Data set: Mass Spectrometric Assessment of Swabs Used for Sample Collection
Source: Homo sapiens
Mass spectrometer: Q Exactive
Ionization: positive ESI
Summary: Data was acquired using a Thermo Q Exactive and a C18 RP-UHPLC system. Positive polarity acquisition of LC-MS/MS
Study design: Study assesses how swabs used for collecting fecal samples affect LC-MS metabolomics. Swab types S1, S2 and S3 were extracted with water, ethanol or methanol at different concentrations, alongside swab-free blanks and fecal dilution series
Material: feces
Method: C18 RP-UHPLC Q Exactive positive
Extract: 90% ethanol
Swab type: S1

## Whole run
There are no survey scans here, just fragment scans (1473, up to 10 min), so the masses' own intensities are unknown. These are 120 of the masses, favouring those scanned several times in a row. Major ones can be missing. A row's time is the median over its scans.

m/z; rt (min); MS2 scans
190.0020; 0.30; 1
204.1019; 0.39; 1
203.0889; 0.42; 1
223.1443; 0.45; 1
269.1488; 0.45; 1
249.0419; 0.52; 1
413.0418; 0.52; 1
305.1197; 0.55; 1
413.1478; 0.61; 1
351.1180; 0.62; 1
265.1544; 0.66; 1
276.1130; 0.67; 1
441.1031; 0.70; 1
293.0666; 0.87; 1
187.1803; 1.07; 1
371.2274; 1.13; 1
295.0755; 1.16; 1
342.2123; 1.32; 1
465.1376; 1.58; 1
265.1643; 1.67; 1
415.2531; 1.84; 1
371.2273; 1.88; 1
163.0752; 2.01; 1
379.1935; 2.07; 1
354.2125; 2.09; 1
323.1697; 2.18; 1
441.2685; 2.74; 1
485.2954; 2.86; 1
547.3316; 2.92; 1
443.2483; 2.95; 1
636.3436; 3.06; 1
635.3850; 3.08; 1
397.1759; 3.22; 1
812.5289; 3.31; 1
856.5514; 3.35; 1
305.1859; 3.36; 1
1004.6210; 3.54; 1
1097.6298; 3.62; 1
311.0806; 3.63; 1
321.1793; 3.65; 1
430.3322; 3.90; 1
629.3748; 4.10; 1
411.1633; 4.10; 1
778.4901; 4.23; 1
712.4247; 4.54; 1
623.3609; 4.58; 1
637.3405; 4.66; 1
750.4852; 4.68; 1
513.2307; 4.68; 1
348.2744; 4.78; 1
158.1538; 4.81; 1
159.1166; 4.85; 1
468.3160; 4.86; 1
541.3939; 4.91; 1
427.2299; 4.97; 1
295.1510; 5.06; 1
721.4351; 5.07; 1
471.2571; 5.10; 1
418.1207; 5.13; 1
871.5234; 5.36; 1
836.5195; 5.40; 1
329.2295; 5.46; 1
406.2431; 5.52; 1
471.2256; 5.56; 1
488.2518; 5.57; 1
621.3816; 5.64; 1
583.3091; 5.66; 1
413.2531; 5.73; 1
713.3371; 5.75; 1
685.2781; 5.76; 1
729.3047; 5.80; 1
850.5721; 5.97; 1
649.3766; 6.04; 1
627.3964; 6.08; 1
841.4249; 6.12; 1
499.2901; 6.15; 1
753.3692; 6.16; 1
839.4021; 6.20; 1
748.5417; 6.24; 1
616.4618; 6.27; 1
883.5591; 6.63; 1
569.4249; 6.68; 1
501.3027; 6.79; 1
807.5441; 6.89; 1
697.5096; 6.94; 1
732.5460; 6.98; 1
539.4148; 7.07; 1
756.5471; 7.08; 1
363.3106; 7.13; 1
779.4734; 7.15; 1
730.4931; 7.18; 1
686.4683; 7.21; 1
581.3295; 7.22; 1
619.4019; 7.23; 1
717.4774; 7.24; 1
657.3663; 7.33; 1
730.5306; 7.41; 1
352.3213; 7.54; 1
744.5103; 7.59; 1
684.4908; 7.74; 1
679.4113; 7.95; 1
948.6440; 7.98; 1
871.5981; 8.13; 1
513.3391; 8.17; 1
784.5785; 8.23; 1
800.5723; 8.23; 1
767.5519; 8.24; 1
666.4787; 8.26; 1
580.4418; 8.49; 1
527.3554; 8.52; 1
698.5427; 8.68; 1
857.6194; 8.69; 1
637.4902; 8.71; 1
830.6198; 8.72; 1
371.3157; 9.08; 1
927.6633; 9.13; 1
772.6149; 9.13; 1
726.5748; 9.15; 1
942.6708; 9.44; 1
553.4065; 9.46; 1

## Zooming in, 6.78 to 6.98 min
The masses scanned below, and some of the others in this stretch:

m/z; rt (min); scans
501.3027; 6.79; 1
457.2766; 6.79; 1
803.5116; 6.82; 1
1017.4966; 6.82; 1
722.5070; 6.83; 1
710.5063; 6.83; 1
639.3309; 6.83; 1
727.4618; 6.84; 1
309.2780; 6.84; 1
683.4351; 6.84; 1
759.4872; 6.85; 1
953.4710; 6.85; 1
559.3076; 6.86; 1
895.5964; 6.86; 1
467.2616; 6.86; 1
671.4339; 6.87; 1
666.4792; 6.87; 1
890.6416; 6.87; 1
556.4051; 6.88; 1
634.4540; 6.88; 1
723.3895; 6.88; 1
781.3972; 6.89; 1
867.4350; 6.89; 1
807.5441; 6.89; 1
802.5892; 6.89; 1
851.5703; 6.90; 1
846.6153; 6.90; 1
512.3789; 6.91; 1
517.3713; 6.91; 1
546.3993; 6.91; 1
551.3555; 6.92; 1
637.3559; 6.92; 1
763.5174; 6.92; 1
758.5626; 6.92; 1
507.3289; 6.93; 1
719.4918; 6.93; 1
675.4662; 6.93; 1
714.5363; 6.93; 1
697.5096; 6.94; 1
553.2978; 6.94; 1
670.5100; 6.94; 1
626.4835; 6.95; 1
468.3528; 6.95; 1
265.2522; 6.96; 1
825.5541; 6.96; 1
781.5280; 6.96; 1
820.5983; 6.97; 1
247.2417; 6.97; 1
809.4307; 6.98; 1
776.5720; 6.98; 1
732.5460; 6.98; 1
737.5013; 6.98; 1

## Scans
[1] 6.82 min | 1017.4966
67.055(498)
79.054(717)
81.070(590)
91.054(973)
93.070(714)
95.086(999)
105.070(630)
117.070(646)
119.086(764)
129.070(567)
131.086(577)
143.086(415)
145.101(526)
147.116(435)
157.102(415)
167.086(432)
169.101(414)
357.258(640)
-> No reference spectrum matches. No formula scored well. Small ions: 169.101 C13H13+, 157.102 C12H13+, 147.116 C11H15+, 145.101 C11H13+, 143.086 C11H11+, 131.086 C10H11+, 129.070 C10H9+, 119.086 C9H11+, 117.070 C9H9+, 105.070 C8H9+, 95.086 C7H11+, 93.070 C7H9+, 91.054 C7H7+, 81.070 C6H9+, 79.054 C6H7+, 67.055 C5H7+.

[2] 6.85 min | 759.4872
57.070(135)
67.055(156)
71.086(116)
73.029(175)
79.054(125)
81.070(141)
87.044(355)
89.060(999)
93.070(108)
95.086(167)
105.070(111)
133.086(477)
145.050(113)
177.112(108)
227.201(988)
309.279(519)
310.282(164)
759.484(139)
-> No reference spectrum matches. Ranked ion formulas (unconfirmed): C40H71O13+ 0.55. Top candidate: [M+H]+ of C40H70O13. Assuming C40H71O13+: peaks explained: 309.279 C20H37O2+, 227.201 C14H27O2+, 145.050 C6H9O4+, 105.070 C8H9+, 95.086 C7H11+, 93.070 C7H9+, 89.060 C4H9O2+, 87.044 C4H7O2+, 81.070 C6H9+, 79.054 C6H7+, 73.029 C3H5O2+, 71.086 C5H11+, 67.055 C5H7+, 57.070 C4H9+.

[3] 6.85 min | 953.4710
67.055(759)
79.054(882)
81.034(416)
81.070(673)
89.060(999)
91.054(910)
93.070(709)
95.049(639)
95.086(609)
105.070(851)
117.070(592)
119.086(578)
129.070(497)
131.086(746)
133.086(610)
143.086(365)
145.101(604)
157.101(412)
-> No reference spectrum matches. No formula scored well. Small ions: 157.101 C12H13+, 145.101 C11H13+, 143.086 C11H11+, 131.086 C10H11+, 129.070 C10H9+, 119.086 C9H11+, 117.070 C9H9+, 105.070 C8H9+, 95.086 C7H11+, 95.049 C6H7O+, 93.070 C7H9+, 91.054 C7H7+, 89.060 C4H9O2+, 81.070 C6H9+, 81.034 C5H5O+, 79.054 C6H7+, 67.055 C5H7+.

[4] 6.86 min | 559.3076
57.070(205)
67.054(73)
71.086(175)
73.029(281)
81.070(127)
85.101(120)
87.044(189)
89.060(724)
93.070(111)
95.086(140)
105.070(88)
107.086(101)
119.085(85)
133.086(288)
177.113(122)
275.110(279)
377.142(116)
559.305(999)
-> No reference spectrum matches. Ranked ion formulas (unconfirmed): C26H48NaO11+ 0.19. Small ions: 119.085 C9H11+, 107.086 C8H11+, 105.070 C8H9+, 95.086 C7H11+, 93.070 C7H9+, 89.060 C4H9O2+, 87.044 C4H7O2+, 85.101 C6H13+, 81.070 C6H9+, 73.029 C3H5O2+, 71.086 C5H11+, 67.054 C5H7+, 57.070 C4H9+.

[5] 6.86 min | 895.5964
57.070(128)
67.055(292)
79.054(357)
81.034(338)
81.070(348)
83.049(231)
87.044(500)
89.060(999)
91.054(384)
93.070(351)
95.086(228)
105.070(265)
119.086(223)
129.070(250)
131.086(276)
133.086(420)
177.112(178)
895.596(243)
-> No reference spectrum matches. No formula scored well. Small ions: 131.086 C10H11+, 129.070 C10H9+, 119.086 C9H11+, 105.070 C8H9+, 95.086 C7H11+, 93.070 C7H9+, 91.054 C7H7+, 89.060 C4H9O2+, 87.044 C4H7O2+, 83.049 C5H7O+, 81.070 C6H9+, 81.034 C5H5O+, 79.054 C6H7+, 67.055 C5H7+, 57.070 C4H9+.

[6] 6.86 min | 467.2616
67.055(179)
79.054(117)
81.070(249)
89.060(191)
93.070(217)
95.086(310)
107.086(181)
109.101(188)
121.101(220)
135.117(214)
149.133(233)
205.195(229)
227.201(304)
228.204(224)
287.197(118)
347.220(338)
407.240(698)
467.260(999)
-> Likely formula C23H40O8 ([M+Na]+, ion C23H40NaO8+). Estimated probability 0.75.
Peak formulas, by exact mass:
467.260 C23H40NaO8+ precursor
407.240 C21H36NaO6+ loss of C2H4O2
347.220 C19H32NaO4+ loss of C4H8O4
227.201 C14H27O2+
205.195 C15H25+
149.133 C11H17+
135.117 C10H15+
121.101 C9H13+
109.101 C8H13+
107.086 C8H11+
95.086 C7H11+
93.070 C7H9+
89.060 C4H9O2+
81.070 C6H9+
79.054 C6H7+
67.055 C5H7+

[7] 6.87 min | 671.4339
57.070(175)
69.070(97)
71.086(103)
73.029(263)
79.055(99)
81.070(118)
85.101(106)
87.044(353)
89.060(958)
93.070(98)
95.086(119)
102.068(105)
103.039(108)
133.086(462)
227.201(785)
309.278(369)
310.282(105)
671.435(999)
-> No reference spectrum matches. Ranked ion formulas (unconfirmed): C36H63O11+ 0.24. Small ions: 103.039 C4H7O3+, 95.086 C7H11+, 93.070 C7H9+, 89.060 C4H9O2+, 87.044 C4H7O2+, 85.101 C6H13+, 81.070 C6H9+, 79.055 C6H7+, 73.029 C3H5O2+, 71.086 C5H11+, 69.070 C5H9+, 57.070 C4H9+.

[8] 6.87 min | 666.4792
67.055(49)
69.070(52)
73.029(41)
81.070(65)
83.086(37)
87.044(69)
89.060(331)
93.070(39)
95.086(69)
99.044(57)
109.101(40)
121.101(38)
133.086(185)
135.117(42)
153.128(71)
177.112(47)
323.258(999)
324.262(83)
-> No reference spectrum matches. No formula scored well. Small ions: 153.128 C10H17O+, 99.044 C5H7O2+, 95.086 C7H11+, 89.060 C4H9O2+, 87.044 C4H7O2+, 81.070 C6H9+, 69.070 C5H9+.

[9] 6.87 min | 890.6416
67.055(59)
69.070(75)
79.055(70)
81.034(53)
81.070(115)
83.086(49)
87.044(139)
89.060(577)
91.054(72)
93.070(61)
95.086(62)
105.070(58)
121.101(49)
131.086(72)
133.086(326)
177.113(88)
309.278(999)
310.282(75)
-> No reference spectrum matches. No formula scored well. Small ions: 131.086 C10H11+, 105.070 C8H9+, 95.086 C7H11+, 93.070 C7H9+, 91.054 C7H7+, 89.060 C4H9O2+, 87.044 C4H7O2+, 81.070 C6H9+, 81.034 C5H5O+, 79.055 C6H7+, 69.070 C5H9+, 67.055 C5H7+.

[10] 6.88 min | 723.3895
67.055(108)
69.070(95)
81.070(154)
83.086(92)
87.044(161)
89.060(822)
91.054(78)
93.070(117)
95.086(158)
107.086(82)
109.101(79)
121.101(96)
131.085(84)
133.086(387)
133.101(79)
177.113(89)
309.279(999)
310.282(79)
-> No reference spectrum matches. Ranked ion formulas (unconfirmed): C33H59N2O15+ 0.20. Small ions: 131.085 C10H11+, 121.101 C9H13+, 109.101 C8H13+, 107.086 C8H11+, 95.086 C7H11+, 93.070 C7H9+, 91.054 C7H7+, 89.060 C4H9O2+, 87.044 C4H7O2+, 83.086 C6H11+, 81.070 C6H9+, 69.070 C5H9+, 67.055 C5H7+.

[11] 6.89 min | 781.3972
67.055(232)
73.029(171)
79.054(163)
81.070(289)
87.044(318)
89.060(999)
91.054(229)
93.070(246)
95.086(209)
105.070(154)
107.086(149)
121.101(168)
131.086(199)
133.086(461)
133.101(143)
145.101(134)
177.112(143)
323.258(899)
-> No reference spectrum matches. No formula scored well. Small ions: 145.101 C11H13+, 131.086 C10H11+, 121.101 C9H13+, 107.086 C8H11+, 105.070 C8H9+, 95.086 C7H11+, 93.070 C7H9+, 91.054 C7H7+, 89.060 C4H9O2+, 87.044 C4H7O2+, 81.070 C6H9+, 79.054 C6H7+, 73.029 C3H5O2+, 67.055 C5H7+.

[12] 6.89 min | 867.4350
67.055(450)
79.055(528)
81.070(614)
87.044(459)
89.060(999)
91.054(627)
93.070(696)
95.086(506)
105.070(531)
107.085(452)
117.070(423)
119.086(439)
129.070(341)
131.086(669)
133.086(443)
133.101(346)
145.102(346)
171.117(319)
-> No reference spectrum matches. No formula scored well. Small ions: 171.117 C13H15+, 145.102 C11H13+, 131.086 C10H11+, 129.070 C10H9+, 119.086 C9H11+, 117.070 C9H9+, 107.085 C8H11+, 105.070 C8H9+, 95.086 C7H11+, 93.070 C7H9+, 91.054 C7H7+, 89.060 C4H9O2+, 87.044 C4H7O2+, 81.070 C6H9+, 79.055 C6H7+, 67.055 C5H7+.

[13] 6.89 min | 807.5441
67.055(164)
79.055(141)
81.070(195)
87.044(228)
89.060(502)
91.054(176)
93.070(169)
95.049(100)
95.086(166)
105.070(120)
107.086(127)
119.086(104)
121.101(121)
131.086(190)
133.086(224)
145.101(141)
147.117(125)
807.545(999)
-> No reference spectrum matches. No formula scored well. Small ions: 147.117 C11H15+, 145.101 C11H13+, 131.086 C10H11+, 121.101 C9H13+, 119.086 C9H11+, 107.086 C8H11+, 105.070 C8H9+, 95.086 C7H11+, 95.049 C6H7O+, 93.070 C7H9+, 91.054 C7H7+, 89.060 C4H9O2+, 87.044 C4H7O2+, 81.070 C6H9+, 79.055 C6H7+, 67.055 C5H7+.

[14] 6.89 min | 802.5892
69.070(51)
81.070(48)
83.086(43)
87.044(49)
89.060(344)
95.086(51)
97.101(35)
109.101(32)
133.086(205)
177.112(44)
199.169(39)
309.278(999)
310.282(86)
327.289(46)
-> Tentative composition C40H84NO14+. This ion alone may not settle the call. Estimated probability 0.50.
Peak formulas, by exact mass:
327.289 C20H39O3+
309.278 C20H37O2+
95.086 C7H11+
89.060 C4H9O2+
87.044 C4H7O2+
83.086 C6H11+
81.070 C6H9+
69.070 C5H9+

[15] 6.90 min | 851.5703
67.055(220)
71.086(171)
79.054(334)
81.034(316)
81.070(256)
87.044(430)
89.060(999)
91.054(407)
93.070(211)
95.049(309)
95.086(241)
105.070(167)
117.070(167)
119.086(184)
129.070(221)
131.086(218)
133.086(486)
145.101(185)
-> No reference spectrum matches. No formula scored well. Small ions: 145.101 C11H13+, 131.086 C10H11+, 129.070 C10H9+, 119.086 C9H11+, 117.070 C9H9+, 105.070 C8H9+, 95.086 C7H11+, 95.049 C6H7O+, 93.070 C7H9+, 91.054 C7H7+, 89.060 C4H9O2+, 87.044 C4H7O2+, 81.070 C6H9+, 81.034 C5H5O+, 79.054 C6H7+, 71.086 C5H11+, 67.055 C5H7+.

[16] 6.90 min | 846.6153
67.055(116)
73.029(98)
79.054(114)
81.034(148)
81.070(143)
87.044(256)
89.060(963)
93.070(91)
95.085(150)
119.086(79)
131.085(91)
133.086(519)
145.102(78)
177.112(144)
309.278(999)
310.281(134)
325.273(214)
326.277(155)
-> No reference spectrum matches. No formula scored well. Small ions: 145.102 C11H13+, 131.085 C10H11+, 119.086 C9H11+, 95.085 C7H11+, 93.070 C7H9+, 89.060 C4H9O2+, 87.044 C4H7O2+, 81.070 C6H9+, 81.034 C5H5O+, 79.054 C6H7+, 73.029 C3H5O2+, 67.055 C5H7+.

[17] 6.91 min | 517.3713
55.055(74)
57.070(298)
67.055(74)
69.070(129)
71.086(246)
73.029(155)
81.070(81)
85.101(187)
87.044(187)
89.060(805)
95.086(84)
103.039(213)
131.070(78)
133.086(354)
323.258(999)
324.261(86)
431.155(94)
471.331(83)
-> Tentative composition C26H54NaO8+. This ion alone may not settle the call. Estimated probability 0.88.
Peak formulas, by exact mass:
471.331 C24H48NaO7+ loss of C2H6O
131.070 C6H11O3+
103.039 C4H7O3+
95.086 C7H11+
89.060 C4H9O2+
87.044 C4H7O2+
85.101 C6H13+
81.070 C6H9+
73.029 C3H5O2+
71.086 C5H11+
69.070 C5H9+
67.055 C5H7+
57.070 C4H9+
55.055 C4H7+

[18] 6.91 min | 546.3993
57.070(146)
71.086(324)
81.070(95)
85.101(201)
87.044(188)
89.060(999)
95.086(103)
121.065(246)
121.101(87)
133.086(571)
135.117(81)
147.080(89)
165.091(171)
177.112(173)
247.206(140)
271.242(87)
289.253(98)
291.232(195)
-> Tentatively CCCCCCCCCc1ccc(OCCOCCOCCOCCOCCOCCOCCO)cc1 (C29H52O8, [M+NH4]+). Estimated probability 0.52.
Candidates for C29H52O8 [M+NH4]+, with the chance of each:
CCCCCCCCCc1ccc(OCCOCCOCCOCCOCCOCCOCCO)cc1, p=0.52
CCCCCCC(C)(C)c1ccc(OCCOCCOCCOCCOCCOCCOCCO)cc1, p=0.09
CCC(C)CCC(CC)c1ccc(OCCOCCOCCOCCOCCOCCOCCO)cc1, p=0.04
other, p=0.35
Peak formulas, by exact mass:
291.232 C19H31O2+
289.253 C20H33O+
271.242 C20H31+
247.206 C17H27O+
165.091 C10H13O2+
147.080 C10H11O+
135.117 C10H15+
121.101 C9H13+
121.065 C8H9O+
95.086 C7H11+
87.044 C4H7O2+
85.101 C6H13+
81.070 C6H9+
71.086 C5H11+
57.070 C4H9+

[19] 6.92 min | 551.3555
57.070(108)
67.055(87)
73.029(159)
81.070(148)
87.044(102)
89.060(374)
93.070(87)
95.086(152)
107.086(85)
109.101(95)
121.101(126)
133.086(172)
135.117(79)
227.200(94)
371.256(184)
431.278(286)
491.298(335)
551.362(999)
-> Appears at about the same time as scan 18, and together they fit one molecule, C29H52O8, as [M+NH4]+ there and [M+Na]+ here. From this scan alone: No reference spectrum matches. Ranked ion formulas (unconfirmed): C29H52NaO8+ 0.14. Small ions: 135.117 C10H15+, 121.101 C9H13+, 109.101 C8H13+, 107.086 C8H11+, 95.086 C7H11+, 93.070 C7H9+, 89.060 C4H9O2+, 87.044 C4H7O2+, 81.070 C6H9+, 73.029 C3H5O2+, 67.055 C5H7+, 57.070 C4H9+.

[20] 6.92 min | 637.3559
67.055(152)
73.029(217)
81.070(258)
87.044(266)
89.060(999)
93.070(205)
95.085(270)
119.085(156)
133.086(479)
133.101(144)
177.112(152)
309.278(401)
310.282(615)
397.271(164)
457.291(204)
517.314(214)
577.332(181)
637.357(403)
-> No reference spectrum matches. No formula scored well. Small ions: 119.085 C9H11+, 95.085 C7H11+, 93.070 C7H9+, 89.060 C4H9O2+, 87.044 C4H7O2+, 81.070 C6H9+, 73.029 C3H5O2+, 67.055 C5H7+.

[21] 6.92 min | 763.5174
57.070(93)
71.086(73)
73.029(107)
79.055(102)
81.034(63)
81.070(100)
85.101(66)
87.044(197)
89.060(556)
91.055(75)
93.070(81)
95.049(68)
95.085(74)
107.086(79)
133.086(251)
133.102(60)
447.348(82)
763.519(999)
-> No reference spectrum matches. No formula scored well. Small ions: 107.086 C8H11+, 95.085 C7H11+, 95.049 C6H7O+, 93.070 C7H9+, 91.055 C7H7+, 89.060 C4H9O2+, 87.044 C4H7O2+, 85.101 C6H13+, 81.070 C6H9+, 81.034 C5H5O+, 79.055 C6H7+, 73.029 C3H5O2+, 71.086 C5H11+, 57.070 C4H9+.

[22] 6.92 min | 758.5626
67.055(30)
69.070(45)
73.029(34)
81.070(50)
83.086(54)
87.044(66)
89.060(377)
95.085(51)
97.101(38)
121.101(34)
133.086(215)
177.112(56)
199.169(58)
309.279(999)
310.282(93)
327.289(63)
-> Tentative composition C38H80NO13+. Estimated probability 0.55.
Peak formulas, by exact mass:
327.289 C20H39O3+
309.279 C20H37O2+
199.169 C12H23O2+
95.085 C7H11+
89.060 C4H9O2+
87.044 C4H7O2+
83.086 C6H11+
81.070 C6H9+
69.070 C5H9+

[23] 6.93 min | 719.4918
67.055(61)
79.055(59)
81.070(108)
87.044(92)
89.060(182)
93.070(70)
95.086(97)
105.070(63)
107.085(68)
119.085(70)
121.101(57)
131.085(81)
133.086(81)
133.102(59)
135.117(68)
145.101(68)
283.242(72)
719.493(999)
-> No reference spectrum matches. Ranked ion formulas (unconfirmed): C38H71O12+ 0.38. Small ions: 145.101 C11H13+, 135.117 C10H15+, 131.085 C10H11+, 121.101 C9H13+, 119.085 C9H11+, 107.085 C8H11+, 105.070 C8H9+, 95.086 C7H11+, 93.070 C7H9+, 89.060 C4H9O2+, 87.044 C4H7O2+, 81.070 C6H9+, 79.055 C6H7+, 67.055 C5H7+.

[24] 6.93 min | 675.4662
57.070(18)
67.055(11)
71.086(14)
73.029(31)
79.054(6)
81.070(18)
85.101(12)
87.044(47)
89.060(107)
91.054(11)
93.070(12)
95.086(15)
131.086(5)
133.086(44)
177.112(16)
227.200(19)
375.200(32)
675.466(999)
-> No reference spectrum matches. Ranked ion formulas (unconfirmed): C36H67O11+ 0.73. Top candidate: [M+H]+ of C36H66O11. Assuming C36H67O11+: fragment formulas: 227.200 C14H27O2+, 131.086 C10H11+, 95.086 C7H11+, 93.070 C7H9+, 91.054 C7H7+, 89.060 C4H9O2+, 87.044 C4H7O2+, 85.101 C6H13+, 81.070 C6H9+, 79.054 C6H7+, 73.029 C3H5O2+, 71.086 C5H11+, 67.055 C5H7+, 57.070 C4H9+.

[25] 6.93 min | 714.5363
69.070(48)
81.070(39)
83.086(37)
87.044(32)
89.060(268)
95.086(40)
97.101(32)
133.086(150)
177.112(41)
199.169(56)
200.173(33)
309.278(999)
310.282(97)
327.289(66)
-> Tentative composition C36H76NO12+. Estimated probability 0.51.
Candidates for C36H72O12 [M+NH4]+, with the chance of each:
CCCCCCC(O)CCCCCCCCCCC(=O)OCCOCCOCCOCCOCCOCCOCCOCCOCCO (in silico), p=0.13
other, p=0.87
Peak formulas, by exact mass:
327.289 C20H39O3+
309.278 C20H37O2+
199.169 C12H23O2+
89.060 C4H9O2+
69.070 C5H9+

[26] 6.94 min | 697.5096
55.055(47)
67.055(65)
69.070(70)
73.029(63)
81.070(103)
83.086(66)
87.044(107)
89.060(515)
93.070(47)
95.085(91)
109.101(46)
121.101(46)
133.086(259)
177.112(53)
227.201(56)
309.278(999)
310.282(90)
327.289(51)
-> Tentative composition C36H73O12+. This ion alone may not settle the call. Estimated probability 0.87.
Peak formulas, by exact mass:
327.289 C20H39O3+
309.278 C20H37O2+
227.201 C14H27O2+
121.101 C9H13+
109.101 C8H13+
95.085 C7H11+
93.070 C7H9+
89.060 C4H9O2+
87.044 C4H7O2+
83.086 C6H11+
81.070 C6H9+
73.029 C3H5O2+
69.070 C5H9+
67.055 C5H7+
55.055 C4H7+

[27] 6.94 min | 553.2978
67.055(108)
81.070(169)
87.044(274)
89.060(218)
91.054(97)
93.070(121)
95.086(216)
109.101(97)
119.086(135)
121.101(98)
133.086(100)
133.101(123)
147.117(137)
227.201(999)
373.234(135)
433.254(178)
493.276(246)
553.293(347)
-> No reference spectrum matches. Ranked ion formulas (unconfirmed): C27H46NaO10+ 0.18. Mass differences fit C6H12O6 to 373.234. Small ions: 147.117 C11H15+, 121.101 C9H13+, 119.086 C9H11+, 109.101 C8H13+, 95.086 C7H11+, 93.070 C7H9+, 91.054 C7H7+, 89.060 C4H9O2+, 87.044 C4H7O2+, 81.070 C6H9+.

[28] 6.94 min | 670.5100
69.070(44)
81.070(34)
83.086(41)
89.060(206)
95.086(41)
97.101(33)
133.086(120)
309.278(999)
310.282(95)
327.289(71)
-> Tentative composition C34H72NO11+. This ion alone may not settle the call. Estimated probability 0.87.
Peak formulas, by exact mass:
327.289 C20H39O3+
309.278 C20H37O2+
95.086 C7H11+
89.060 C4H9O2+
83.086 C6H11+
69.070 C5H9+

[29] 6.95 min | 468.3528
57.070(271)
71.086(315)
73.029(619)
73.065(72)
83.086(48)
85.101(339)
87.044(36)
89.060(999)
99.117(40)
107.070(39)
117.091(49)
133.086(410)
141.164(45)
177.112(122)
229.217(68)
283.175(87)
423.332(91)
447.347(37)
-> Likely formula C23H46O8 ([M+NH4]+, ion C23H50NO8+). Estimated probability 0.81.
Candidates for C23H46O8 [M+NH4]+, with the chance of each:
CCCCCCCCCCOCCOCCOCCOCCOCCOCCOC=O (in silico), p=0.19
other, p=0.81
Peak formulas, by exact mass:
423.332 C22H47O7+ loss of CH3NO
283.175 C12H27O7+ loss of C11H23NO
229.217 C14H29O2+
141.164 C10H21+
117.091 C6H13O2+
89.060 C4H9O2+
85.101 C6H13+
83.086 C6H11+
73.065 C4H9O+
73.029 C3H5O2+
71.086 C5H11+
57.070 C4H9+

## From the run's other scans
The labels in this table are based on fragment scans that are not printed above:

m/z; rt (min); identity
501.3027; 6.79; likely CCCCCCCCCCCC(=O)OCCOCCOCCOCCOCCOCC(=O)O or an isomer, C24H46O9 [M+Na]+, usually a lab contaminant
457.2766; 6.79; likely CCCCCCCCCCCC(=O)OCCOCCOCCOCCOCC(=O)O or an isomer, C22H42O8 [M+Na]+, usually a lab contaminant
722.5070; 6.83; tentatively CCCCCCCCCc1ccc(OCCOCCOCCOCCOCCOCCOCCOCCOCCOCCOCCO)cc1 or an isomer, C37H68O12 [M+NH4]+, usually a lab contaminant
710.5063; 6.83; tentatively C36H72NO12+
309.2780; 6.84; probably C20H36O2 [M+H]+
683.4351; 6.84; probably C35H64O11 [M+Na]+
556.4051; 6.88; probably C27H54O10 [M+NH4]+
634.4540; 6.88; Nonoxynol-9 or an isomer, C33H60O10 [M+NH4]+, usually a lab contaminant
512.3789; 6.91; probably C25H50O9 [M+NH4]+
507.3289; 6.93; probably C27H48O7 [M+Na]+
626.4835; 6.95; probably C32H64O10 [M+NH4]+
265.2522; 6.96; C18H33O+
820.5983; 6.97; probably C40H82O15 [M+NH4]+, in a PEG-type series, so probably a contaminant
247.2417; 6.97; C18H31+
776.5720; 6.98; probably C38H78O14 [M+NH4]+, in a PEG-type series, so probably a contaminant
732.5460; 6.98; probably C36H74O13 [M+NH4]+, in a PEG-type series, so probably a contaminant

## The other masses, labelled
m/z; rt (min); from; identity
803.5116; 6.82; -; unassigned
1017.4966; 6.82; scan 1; unassigned
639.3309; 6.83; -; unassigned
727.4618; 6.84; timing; probably [M+Na]+ of the molecule that gives 722.5070 (C37H68O12), usually a lab contaminant
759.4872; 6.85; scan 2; unassigned
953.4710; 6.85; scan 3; unassigned
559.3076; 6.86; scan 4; unassigned
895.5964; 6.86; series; likely an ethoxylated polymer, in a series with steps of C2H4O
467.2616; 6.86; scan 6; probably C23H40O8 [M+Na]+
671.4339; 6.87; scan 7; unassigned
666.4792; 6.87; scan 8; unassigned
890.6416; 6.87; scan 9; unassigned
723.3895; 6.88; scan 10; unassigned
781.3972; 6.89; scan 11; unassigned
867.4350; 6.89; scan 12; unassigned
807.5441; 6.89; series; likely an ethoxylated polymer, in a series with steps of C2H4O
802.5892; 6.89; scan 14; tentatively C40H84NO14+
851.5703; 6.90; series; likely an ethoxylated polymer, in a series with steps of C2H4O
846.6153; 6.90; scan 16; unassigned
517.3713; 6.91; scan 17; tentatively C26H54NaO8+
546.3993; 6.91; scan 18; tentatively CCCCCCCCCc1ccc(OCCOCCOCCOCCOCCOCCOCCO)cc1, C29H52O8 [M+NH4]+, usually a lab contaminant
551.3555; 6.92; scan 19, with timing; probably [M+Na]+ of the molecule that gives 546.3993 (tentatively CCCCCCCCCc1ccc(OCCOCCOCCOCCOCCOCCOCCO)cc1), usually a lab contaminant
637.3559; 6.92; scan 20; unassigned
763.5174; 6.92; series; likely an ethoxylated polymer, in a series with steps of C2H4O
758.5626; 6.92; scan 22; tentatively C38H80NO13+
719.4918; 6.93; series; likely an ethoxylated polymer, in a series with steps of C2H4O
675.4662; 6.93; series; likely an ethoxylated polymer, in a series with steps of C2H4O
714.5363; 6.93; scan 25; tentatively C36H76NO12+
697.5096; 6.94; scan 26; tentatively C36H73O12+
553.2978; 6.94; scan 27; unassigned
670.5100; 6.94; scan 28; tentatively C34H72NO11+
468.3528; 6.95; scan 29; probably C23H46O8 [M+NH4]+
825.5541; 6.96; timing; probably [M+Na]+ of the molecule that gives 820.5983 (C40H82O15), in a PEG-type series, so probably a contaminant
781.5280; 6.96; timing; probably [M+Na]+ of the molecule that gives 776.5720 (C38H78O14), in a PEG-type series, so probably a contaminant
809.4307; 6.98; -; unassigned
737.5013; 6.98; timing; probably [M+Na]+ of the molecule that gives 732.5460 (C36H74O13), in a PEG-type series, so probably a contaminant

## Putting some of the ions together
- At 6.83 min, 2 masses probably come from one molecule, tentatively CCCCCCCCCc1ccc(OCCOCCOCCOCCOCCOCCOCCOCCOCCOCCOCCO)cc1 or an isomer (C37H68O12), usually a lab contaminant: 722.5070 [M+NH4]+ and 727.4618 [M+Na]+.
- At 6.91 min, 2 masses probably come from one molecule, tentatively CCCCCCCCCc1ccc(OCCOCCOCCOCCOCCOCCOCCO)cc1 (C29H52O8), usually a lab contaminant: 546.3993 [M+NH4]+ and 551.3555 [M+Na]+.
- At 6.97 min, 2 masses probably come from one molecule, C40H82O15, in a PEG-type series, so probably a contaminant: 820.5983 [M+NH4]+ and 825.5541 [M+Na]+.
- At 6.98 min, 2 masses probably come from one molecule, C38H78O14, in a PEG-type series, so probably a contaminant: 776.5720 [M+NH4]+ and 781.5280 [M+Na]+.
- At 6.98 min, 2 masses probably come from one molecule, C36H74O13, in a PEG-type series, so probably a contaminant: 732.5460 [M+NH4]+ and 737.5013 [M+Na]+.